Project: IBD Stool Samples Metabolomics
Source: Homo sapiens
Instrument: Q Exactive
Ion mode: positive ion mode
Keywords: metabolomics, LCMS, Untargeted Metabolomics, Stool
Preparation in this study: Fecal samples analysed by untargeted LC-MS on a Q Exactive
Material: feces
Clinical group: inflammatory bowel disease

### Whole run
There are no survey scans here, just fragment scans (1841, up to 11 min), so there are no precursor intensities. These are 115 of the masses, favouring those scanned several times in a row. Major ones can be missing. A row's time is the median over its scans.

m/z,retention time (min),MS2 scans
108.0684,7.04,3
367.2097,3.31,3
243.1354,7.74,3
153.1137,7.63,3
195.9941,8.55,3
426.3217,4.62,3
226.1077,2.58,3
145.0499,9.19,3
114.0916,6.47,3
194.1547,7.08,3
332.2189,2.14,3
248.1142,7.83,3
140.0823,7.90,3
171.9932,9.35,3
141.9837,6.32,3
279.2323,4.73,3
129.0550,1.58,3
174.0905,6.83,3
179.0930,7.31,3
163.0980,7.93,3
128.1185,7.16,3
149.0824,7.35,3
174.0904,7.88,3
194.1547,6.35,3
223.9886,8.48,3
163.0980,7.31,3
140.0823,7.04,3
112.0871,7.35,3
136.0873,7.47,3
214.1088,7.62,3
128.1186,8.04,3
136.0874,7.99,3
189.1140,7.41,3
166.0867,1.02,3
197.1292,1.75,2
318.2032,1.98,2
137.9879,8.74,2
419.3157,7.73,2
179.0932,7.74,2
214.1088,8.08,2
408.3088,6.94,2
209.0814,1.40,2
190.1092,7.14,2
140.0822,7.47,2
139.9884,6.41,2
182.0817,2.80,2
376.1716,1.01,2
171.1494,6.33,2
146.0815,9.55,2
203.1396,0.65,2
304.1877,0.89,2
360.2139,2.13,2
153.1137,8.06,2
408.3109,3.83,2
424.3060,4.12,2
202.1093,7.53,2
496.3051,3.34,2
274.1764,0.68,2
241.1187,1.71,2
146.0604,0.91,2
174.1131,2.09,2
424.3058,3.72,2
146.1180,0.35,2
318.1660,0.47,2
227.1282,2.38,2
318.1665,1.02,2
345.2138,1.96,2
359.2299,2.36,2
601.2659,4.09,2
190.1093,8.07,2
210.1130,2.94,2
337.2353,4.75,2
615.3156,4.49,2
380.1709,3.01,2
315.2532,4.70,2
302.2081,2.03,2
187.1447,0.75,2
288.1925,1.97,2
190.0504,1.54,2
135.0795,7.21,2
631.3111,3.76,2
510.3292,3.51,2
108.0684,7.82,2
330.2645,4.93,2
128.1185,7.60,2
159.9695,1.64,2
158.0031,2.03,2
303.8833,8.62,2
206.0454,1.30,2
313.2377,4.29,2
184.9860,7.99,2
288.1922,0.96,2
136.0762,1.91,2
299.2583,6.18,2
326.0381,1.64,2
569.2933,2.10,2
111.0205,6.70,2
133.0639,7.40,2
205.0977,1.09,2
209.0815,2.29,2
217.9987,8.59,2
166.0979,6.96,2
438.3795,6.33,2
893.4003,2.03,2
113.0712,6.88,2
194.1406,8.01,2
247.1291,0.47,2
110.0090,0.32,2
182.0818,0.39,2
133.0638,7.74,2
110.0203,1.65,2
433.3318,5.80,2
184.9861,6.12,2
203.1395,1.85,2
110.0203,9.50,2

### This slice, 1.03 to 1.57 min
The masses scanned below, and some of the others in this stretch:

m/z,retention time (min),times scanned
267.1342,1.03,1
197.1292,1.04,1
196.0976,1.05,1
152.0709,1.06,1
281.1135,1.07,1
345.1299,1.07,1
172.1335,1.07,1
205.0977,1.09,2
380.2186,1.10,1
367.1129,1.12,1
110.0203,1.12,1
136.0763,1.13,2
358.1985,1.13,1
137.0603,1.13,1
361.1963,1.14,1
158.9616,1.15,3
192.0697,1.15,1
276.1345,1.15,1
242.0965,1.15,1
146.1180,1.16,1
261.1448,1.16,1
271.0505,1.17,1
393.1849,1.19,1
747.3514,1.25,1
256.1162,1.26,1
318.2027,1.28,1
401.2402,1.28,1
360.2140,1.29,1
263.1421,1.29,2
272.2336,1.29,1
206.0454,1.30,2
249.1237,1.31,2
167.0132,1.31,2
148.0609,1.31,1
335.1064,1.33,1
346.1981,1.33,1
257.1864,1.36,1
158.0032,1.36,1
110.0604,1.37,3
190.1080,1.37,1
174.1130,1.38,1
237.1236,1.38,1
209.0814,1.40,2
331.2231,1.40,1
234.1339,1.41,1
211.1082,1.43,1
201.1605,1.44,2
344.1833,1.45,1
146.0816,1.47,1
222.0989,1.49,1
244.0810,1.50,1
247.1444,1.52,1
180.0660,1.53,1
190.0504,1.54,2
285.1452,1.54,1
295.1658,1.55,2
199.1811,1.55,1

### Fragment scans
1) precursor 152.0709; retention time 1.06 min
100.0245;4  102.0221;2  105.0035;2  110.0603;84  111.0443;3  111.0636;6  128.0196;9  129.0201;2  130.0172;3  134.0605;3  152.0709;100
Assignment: C8H9NO2, seen as [M+H]+; assigned to Acetaminophen, CC(=O)Nc1ccc(O)cc1.
Peak assignments: 110.0603: C6H8NO+; 152.0709: C8H10NO2+ precursor
Ranked candidates for C8H9NO2 [M+H]+: Acetaminophen, CC(=O)Nc1ccc(O)cc1 0.95; not listed 0.05

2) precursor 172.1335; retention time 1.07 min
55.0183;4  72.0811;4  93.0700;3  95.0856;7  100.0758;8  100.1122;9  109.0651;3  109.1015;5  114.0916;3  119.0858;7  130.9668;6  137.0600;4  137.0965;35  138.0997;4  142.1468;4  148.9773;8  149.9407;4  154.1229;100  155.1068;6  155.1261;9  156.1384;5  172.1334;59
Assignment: Tentative: gabapentin (C9H17NO2, [M+H]+), C1CCCCC1(CN)CC(=O)O, or a close isomer.
Peak assignments: 55.0183: C3H3O+; 93.0700: C7H9+; 95.0856: C7H11+; 109.1015: C8H13+; 119.0858: C9H11+; 137.0965: C9H13O+; 154.1229: C9H16NO+; 155.1068: C9H15O2+; 172.1334: C9H18NO2+ precursor

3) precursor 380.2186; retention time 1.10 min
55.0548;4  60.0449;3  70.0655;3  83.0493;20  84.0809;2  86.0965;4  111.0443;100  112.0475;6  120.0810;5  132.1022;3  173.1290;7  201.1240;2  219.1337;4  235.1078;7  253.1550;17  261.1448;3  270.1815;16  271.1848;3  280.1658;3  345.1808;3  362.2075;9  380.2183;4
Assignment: Ion C19H30N3O5+; neutral C19H29N3O5, RDBE 7; structure open.
Peak assignments: 83.0493: C5H7O+; 111.0443: C6H7O2+; 120.0810: C8H10N+; 173.1290: C8H17N2O2+; 235.1078: C12H15N2O3+; 253.1550: C13H21N2O3+; 270.1815: C13H24N3O3+; 362.2075: C19H28N3O4+; 380.2183: C19H30N3O5+ precursor

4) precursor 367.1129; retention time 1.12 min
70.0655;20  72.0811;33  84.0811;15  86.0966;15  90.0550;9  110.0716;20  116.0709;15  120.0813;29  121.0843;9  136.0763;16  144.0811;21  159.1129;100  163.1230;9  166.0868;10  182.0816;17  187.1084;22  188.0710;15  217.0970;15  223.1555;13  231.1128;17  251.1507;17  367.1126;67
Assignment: Low-mass fragments fit 166.0868 C9H12NO2+, 163.1230 C10H15N2+, 159.1129 C7H15N2O2+, 144.0811 C10H10N+, 136.0763 C8H10NO+, 120.0813 C8H10N+, 116.0709 C5H10NO2+, 110.0716 C5H8N3+, 90.0550 C3H8NO2+, 86.0966 C5H12N+, 84.0811 C5H10N+, 72.0811 C4H10N+, 70.0655 C4H8N+. Possible markers: 136.0763 (tyrosine immonium), 120.0813 (phenylalanine immonium), 110.0716 (histidine immonium).

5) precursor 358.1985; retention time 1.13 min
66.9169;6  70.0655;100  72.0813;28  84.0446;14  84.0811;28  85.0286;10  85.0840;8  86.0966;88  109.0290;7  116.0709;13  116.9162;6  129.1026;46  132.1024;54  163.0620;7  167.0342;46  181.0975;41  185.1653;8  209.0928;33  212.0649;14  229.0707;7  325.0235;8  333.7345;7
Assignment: C16H28N3O6+; most likely C16H27N3O6 as [M+H]+. No structure assigned.
Peak assignments: 70.0655: C4H8N+; 72.0813: C4H10N+; 84.0446: C4H6NO+; 84.0811: C5H10N+; 85.0286: C4H5O2+; 86.0966: C5H12N+; 109.0290: C6H5O2+; 116.0709: C5H10NO2+; 129.1026: C6H13N2O+; 132.1024: C6H14NO2+; 167.0342: C8H7O4+; 181.0975: C9H13N2O2+; 185.1653: C10H21N2O+; 209.0928: C10H13N2O3+; 229.0707: C10H13O6+
Ranked candidates for C16H27N3O6 [M+H]+: Glu-Pro-Ile, CCC(C)C(NC(=O)C1CCCN1C(=O)C(N)CCC(=O)O)C(=O)O 0.15; Glu-Pro-Leu, CC(C)CC(NC(=O)C1CCCN1C(=O)C(N)CCC(=O)O)C(=O)O 0.08; Glu-Ile-Pro, CCC(C)C(NC(=O)C(N)CCC(=O)O)C(=O)N1CCCC1C(=O)O 0.06; not listed 0.71

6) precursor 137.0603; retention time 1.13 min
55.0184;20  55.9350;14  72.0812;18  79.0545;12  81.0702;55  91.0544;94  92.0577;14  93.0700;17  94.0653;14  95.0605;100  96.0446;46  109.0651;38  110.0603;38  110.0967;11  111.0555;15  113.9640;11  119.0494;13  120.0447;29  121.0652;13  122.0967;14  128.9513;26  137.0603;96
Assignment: C8H9O2+; most likely C8H8O2 as [M+H]+. No structure assigned.

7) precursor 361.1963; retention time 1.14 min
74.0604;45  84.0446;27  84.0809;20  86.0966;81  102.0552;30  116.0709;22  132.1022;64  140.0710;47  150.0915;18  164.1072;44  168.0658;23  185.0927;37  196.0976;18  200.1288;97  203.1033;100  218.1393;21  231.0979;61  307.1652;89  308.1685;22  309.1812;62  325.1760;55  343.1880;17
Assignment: C16H29N2O7+; most likely C16H28N2O7 as [M+H]+. No structure assigned. Likely class: Carboxylic acids and derivatives.
Peak assignments: 74.0604: C3H8NO+; 84.0446: C4H6NO+; 84.0809: C5H10N+; 86.0966: C5H12N+; 102.0552: C4H8NO2+; 116.0709: C5H10NO2+; 132.1022: C6H14NO2+; 140.0710: C7H10NO2+; 150.0915: C9H12NO+; 164.1072: C10H14NO+; 168.0658: C8H10NO3+; 185.0927: C8H13N2O3+; 196.0976: C10H14NO3+; 200.1288: C10H18NO3+; 203.1033: C8H15N2O4+; 218.1393: C10H20NO4+; 231.0979: C9H15N2O5+; 307.1652: C16H23N2O4+; 325.1760: C16H25N2O5+; 343.1880: C16H27N2O6+

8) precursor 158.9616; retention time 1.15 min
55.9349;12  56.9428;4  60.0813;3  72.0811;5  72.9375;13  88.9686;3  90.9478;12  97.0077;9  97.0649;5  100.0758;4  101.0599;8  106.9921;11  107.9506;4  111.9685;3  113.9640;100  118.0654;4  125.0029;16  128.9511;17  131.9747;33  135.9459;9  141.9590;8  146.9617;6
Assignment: Likely salt cluster ion.

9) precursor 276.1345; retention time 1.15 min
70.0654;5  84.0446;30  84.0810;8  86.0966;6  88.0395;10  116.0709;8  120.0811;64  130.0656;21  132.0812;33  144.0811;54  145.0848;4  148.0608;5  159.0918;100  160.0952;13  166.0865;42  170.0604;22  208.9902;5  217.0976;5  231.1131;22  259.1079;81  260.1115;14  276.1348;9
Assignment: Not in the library, but it fragments like Trp-Phe (NC(Cc1c[nH]c2ccccc12)C(=O)NC(Cc1ccccc1)C(=O)O) offset by -76.0313 = -C6H4. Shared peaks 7, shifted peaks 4. So [M+H]+ of C14H17N3O3. Treat the relationship as a lead only.
Peak assignments: 84.0446: C4H6NO+; 120.0811: C8H10N+; 130.0656: C9H8N+; 132.0812: C9H10N+; 144.0811: C10H10N+; 159.0918: C10H11N2+; 166.0865: C9H12NO2+; 170.0604: C11H8NO+; 217.0976: C12H13N2O2+; 231.1131: C13H15N2O2+; 259.1079: C14H15N2O3+; 276.1348: C14H18N3O3+ precursor

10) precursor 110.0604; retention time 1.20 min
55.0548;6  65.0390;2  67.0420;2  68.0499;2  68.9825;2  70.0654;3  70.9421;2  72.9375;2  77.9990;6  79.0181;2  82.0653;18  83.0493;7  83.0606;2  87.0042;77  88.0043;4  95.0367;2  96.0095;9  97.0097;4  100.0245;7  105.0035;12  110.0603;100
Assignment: The ion is C6H8NO+. This scan alone may not settle the call.

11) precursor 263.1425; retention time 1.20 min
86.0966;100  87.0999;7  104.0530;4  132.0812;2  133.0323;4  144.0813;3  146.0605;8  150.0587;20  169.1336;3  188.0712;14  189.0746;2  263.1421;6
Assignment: H-Ile-Met-OH, C11H22N2O3S, [M+H]+, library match (level 2). SMILES CC(CC)C(N)C(=O)NC(CCSC)C(=O)O Could also be Leu-met (CSCCC(NC(=O)C(N)CC(C)C)C(=O)O).
Peak assignments: 86.0966: C5H12N+; 104.0530: C4H10NS+; 133.0323: C5H9O2S+; 150.0587: C5H12NO2S+; 169.1336: C9H17N2O+; 263.1421: C11H23N2O3S+ precursor

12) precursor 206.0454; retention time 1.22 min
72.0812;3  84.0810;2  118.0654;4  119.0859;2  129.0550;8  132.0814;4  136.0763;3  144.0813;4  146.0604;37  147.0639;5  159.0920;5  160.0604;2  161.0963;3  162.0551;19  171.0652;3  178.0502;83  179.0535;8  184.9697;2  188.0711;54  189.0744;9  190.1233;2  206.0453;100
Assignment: [M+H]+ of C10H7NO4, probably xanthurenic acid, O=C(O)c1cc(O)c2cccc(O)c2n1.
Peak assignments: 118.0654: C8H8N+; 162.0551: C9H8NO2+; 178.0502: C9H8NO3+; 206.0453: C10H8NO4+ precursor
Ranked candidates for C10H7NO4 [M+H]+: xanthurenic acid, O=C(O)c1cc(O)c2cccc(O)c2n1 0.73; not listed 0.27

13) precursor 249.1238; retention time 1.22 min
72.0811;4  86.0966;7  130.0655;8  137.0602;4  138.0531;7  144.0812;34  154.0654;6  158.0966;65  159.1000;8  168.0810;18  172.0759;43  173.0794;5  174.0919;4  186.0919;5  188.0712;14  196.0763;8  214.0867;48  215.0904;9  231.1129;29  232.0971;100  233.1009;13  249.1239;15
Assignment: C13H17N2O3+; most likely C13H16N2O3 as [M+H]+. No structure assigned.
Peak assignments: 72.0811: C4H10N+; 86.0966: C5H12N+; 130.0655: C9H8N+; 137.0602: C8H9O2+; 144.0812: C10H10N+; 154.0654: C11H8N+; 158.0966: C11H12N+; 168.0810: C12H10N+; 172.0759: C11H10NO+; 174.0919: C11H12NO+; 186.0919: C12H12NO+; 188.0712: C11H10NO2+; 196.0763: C13H10NO+; 214.0867: C13H12NO2+; 231.1129: C13H15N2O2+; 232.0971: C13H14NO3+; 249.1239: C13H17N2O3+ precursor
Ranked candidates for C13H16N2O3 [M+H]+: 2-amino-3-[2-(2-hydroxyethyl)-1H-indol-3-yl]propanoic acid, NC(Cc1c(CCO)[nH]c2ccccc12)C(=O)O 0.19; NC(CC12OCCC1Nc1ccccc12)C(=O)O 0.03; NC(CC12CCOC1Nc1ccccc12)C(=O)O 0.03; not listed 0.75

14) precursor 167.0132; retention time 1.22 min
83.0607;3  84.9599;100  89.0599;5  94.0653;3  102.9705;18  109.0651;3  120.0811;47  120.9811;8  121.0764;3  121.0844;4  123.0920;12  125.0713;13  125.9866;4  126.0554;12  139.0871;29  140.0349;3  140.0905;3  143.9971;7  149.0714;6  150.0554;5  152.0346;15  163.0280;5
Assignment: Probably not a sample metabolite as such: calcium adduct ion, CaC5H7N2O2+. This scan alone may not settle the call.

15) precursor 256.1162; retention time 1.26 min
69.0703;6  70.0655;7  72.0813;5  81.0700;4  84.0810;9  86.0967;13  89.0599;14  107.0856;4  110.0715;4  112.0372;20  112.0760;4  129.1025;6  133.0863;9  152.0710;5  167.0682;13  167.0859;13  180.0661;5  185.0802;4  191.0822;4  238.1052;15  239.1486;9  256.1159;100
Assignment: C10H19NNaO5+; most likely C10H19NO5 as [M+Na]+. No structure assigned. Another ion of the same compound would help confirm this.
Peak assignments: 69.0703: C5H9+; 70.0655: C4H8N+; 72.0813: C4H10N+; 81.0700: C6H9+; 84.0810: C5H10N+; 86.0967: C5H12N+; 89.0599: C4H9O2+; 107.0856: C8H11+; 112.0372: C3H7NNaO2+; 112.0760: C6H10NO+; 133.0863: C6H13O3+; 152.0710: C8H10NO2+; 167.0682: C7H12NaO3+; 238.1052: C10H17NNaO4+; 256.1159: C10H19NNaO5+ precursor

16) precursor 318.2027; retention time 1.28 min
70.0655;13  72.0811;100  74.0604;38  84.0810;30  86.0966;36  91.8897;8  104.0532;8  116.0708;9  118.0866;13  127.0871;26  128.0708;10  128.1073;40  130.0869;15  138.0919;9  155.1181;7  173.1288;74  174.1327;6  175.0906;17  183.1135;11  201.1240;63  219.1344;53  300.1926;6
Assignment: C14H28N3O5+; most likely C14H27N3O5 as [M+H]+. No structure assigned.
Peak assignments: 70.0655: C4H8N+; 72.0811: C4H10N+; 74.0604: C3H8NO+; 84.0810: C5H10N+; 86.0966: C5H12N+; 116.0708: C5H10NO2+; 118.0866: C5H12NO2+; 127.0871: C6H11N2O+; 128.0708: C6H10NO2+; 128.1073: C7H14NO+; 130.0869: C6H12NO2+; 138.0919: C8H12NO+; 155.1181: C8H15N2O+; 173.1288: C8H17N2O2+; 183.1135: C9H15N2O2+; 201.1240: C9H17N2O3+; 219.1344: C9H19N2O4+; 300.1926: C14H26N3O4+
Ranked candidates for C14H27N3O5 [M+H]+: Val-Thr-Val, CC(C)C(N)C(=O)NC(C(=O)NC(C(=O)O)C(C)C)C(C)O 0.49; not listed 0.51

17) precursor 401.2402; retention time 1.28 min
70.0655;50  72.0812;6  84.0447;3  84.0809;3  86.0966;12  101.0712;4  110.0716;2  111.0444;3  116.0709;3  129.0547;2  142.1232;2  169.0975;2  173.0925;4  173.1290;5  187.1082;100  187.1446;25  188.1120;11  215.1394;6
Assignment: C18H33N4O6+; most likely C18H32N4O6 as [M+H]+. No structure assigned. Likely class: Polypeptides.
Peak assignments: 70.0655: C4H8N+; 72.0812: C4H10N+; 86.0966: C5H12N+; 173.1290: C8H17N2O2+; 187.1082: C8H15N2O3+; 187.1446: C9H19N2O2+; 215.1394: C10H19N2O3+
Ranked candidates for C18H32N4O6 [M+H]+: CCC(C)C(NC(=O)C(N)C(C)O)C(=O)N1CCCC1C(=O)NC(C)C(=O)O (in silico) 0.08; CC(C)CC(NC(=O)C(N)C(C)O)C(=O)N1CCCC1C(=O)NC(C)C(=O)O (in silico) 0.06; not listed 0.86

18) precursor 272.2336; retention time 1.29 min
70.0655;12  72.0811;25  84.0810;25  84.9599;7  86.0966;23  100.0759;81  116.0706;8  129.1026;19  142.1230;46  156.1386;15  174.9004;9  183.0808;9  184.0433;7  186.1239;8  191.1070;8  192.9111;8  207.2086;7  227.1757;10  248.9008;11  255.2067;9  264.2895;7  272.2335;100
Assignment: The ion is C14H30N3O2+.
Peak assignments: 70.0655: C4H8N+; 72.0811: C4H10N+; 84.0810: C5H10N+; 86.0966: C5H12N+; 100.0759: C5H10NO+; 116.0706: C5H10NO2+; 129.1026: C6H13N2O+; 142.1230: C8H16NO+; 156.1386: C9H18NO+; 186.1239: C8H16N3O2+; 227.1757: C12H23N2O2+; 255.2067: C14H27N2O2+; 272.2335: C14H30N3O2+ precursor

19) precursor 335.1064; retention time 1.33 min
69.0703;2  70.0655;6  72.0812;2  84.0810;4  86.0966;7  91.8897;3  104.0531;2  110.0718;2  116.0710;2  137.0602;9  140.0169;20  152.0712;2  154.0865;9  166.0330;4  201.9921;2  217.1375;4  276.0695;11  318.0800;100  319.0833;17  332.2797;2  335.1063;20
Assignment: The ion is C16H19N2O4S+.
Peak assignments: 70.0655: C4H8N+; 86.0966: C5H12N+; 137.0602: C8H9O2+; 140.0169: C6H6NOS+; 154.0865: C8H12NO2+; 166.0330: C8H8NOS+; 276.0695: C14H14NO3S+; 318.0800: C16H16NO4S+; 335.1063: C16H19N2O4S+ precursor

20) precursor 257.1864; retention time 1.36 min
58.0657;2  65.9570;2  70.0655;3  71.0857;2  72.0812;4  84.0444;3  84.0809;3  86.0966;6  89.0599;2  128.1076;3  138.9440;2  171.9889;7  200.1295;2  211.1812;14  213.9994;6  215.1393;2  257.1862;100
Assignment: C13H25N2O3+; most likely C13H24N2O3 as [M+H]+. No structure assigned.
Peak assignments: 58.0657: C3H8N+; 70.0655: C4H8N+; 71.0857: C5H11+; 72.0812: C4H10N+; 84.0444: C4H6NO+; 84.0809: C5H10N+; 86.0966: C5H12N+; 128.1076: C7H14NO+; 200.1295: C10H18NO3+; 211.1812: C12H23N2O+; 215.1393: C10H19N2O3+; 257.1862: C13H25N2O3+ precursor

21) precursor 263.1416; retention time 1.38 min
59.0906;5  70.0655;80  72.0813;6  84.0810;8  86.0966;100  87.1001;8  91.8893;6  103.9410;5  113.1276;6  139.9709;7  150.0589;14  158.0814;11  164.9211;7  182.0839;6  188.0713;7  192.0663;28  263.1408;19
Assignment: Best ion formula, uncertain: C14H19N2O3+.
Peak assignments: 70.0655: C4H8N+; 72.0813: C4H10N+; 84.0810: C5H10N+; 86.0966: C5H12N+; 158.0814: C7H12NO3+; 188.0713: C11H10NO2+; 192.0663: C10H10NO3+; 263.1408: C14H19N2O3+ precursor

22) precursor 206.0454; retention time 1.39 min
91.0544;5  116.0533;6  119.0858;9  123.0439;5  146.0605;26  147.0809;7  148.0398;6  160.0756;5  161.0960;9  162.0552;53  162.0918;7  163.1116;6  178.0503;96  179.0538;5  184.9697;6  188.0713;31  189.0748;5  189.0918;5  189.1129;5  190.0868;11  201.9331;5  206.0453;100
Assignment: Probably not a sample metabolite as such: calcium adduct ion, CaC5H11N4ONa+.

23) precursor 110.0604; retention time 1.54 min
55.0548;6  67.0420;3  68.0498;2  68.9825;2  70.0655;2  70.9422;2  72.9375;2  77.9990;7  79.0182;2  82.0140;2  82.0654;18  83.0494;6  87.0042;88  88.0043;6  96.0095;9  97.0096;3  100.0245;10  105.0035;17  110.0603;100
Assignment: Best ion formula, uncertain: C6H8NO+. This scan alone may not settle the call.

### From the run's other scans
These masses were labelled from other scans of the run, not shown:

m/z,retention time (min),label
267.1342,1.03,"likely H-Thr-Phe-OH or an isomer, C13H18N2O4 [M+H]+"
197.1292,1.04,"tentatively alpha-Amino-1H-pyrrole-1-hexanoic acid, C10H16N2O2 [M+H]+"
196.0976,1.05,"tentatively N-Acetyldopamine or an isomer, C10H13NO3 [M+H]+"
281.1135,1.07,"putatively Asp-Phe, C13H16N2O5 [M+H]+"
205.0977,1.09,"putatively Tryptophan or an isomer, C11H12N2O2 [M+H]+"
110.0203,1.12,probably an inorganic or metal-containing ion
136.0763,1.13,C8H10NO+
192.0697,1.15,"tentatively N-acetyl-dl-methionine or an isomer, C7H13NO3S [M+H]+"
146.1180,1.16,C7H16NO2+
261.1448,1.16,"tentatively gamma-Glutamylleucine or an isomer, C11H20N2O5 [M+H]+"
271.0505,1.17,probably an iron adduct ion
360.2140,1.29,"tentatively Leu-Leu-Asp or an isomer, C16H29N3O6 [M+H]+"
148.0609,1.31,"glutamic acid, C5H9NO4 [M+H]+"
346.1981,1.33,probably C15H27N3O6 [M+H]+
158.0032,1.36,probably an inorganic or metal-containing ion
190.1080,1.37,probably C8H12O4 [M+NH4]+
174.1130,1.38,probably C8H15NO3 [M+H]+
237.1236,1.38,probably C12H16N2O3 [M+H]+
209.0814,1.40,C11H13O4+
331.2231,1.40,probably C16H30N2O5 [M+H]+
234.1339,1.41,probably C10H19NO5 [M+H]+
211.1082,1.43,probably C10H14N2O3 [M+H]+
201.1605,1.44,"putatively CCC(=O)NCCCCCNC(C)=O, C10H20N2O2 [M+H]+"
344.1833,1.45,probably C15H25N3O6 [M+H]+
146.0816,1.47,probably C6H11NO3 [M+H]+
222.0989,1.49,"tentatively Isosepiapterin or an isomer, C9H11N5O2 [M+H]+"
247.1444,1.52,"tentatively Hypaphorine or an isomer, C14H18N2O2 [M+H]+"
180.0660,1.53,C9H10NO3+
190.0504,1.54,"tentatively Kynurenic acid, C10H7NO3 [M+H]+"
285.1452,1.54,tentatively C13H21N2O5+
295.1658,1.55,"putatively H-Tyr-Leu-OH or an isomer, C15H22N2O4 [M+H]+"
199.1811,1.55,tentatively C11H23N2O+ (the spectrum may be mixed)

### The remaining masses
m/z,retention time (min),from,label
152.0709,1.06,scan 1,"Acetaminophen, C8H9NO2 [M+H]+"
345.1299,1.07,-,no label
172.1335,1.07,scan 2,"tentatively gabapentin or an isomer, C9H17NO2 [M+H]+"
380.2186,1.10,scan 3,C19H30N3O5+
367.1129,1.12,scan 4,no label
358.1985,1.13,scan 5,probably C16H27N3O6 [M+H]+
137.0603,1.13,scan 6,probably C8H8O2 [M+H]+
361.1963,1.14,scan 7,probably C16H28N2O7 [M+H]+
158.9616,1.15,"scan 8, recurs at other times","probably a salt cluster ion (perhaps background, or a peak's tail)"
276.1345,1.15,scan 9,probably C14H17N3O3 [M+H]+
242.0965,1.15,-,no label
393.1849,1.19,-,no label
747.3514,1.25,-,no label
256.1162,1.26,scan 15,probably C10H19NO5 [M+Na]+
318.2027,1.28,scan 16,probably C14H27N3O5 [M+H]+
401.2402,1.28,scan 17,probably C18H32N4O6 [M+H]+
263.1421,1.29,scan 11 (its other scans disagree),"putatively H-Ile-Met-OH or an isomer, C11H22N2O3S [M+H]+"
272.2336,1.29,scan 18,C14H30N3O2+
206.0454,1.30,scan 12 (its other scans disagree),"likely xanthurenic acid, C10H7NO4 [M+H]+"
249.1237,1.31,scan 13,probably C13H16N2O3 [M+H]+
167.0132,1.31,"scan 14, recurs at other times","probably a calcium adduct ion (perhaps background, or a peak's tail)"
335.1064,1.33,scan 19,C16H19N2O4S+
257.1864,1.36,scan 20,probably C13H24N2O3 [M+H]+
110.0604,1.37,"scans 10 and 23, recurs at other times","probably C6H8NO+ (perhaps background, or a peak's tail)"
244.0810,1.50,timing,probably [M+Na]+ of the molecule that gives 222.0989 (tentatively Isosepiapterin or an isomer)

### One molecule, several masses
- At 1.49 min, 2 masses probably come from one molecule, tentatively Isosepiapterin or an isomer (C9H11N5O2): 222.0989 [M+H]+ and 244.0810 [M+Na]+.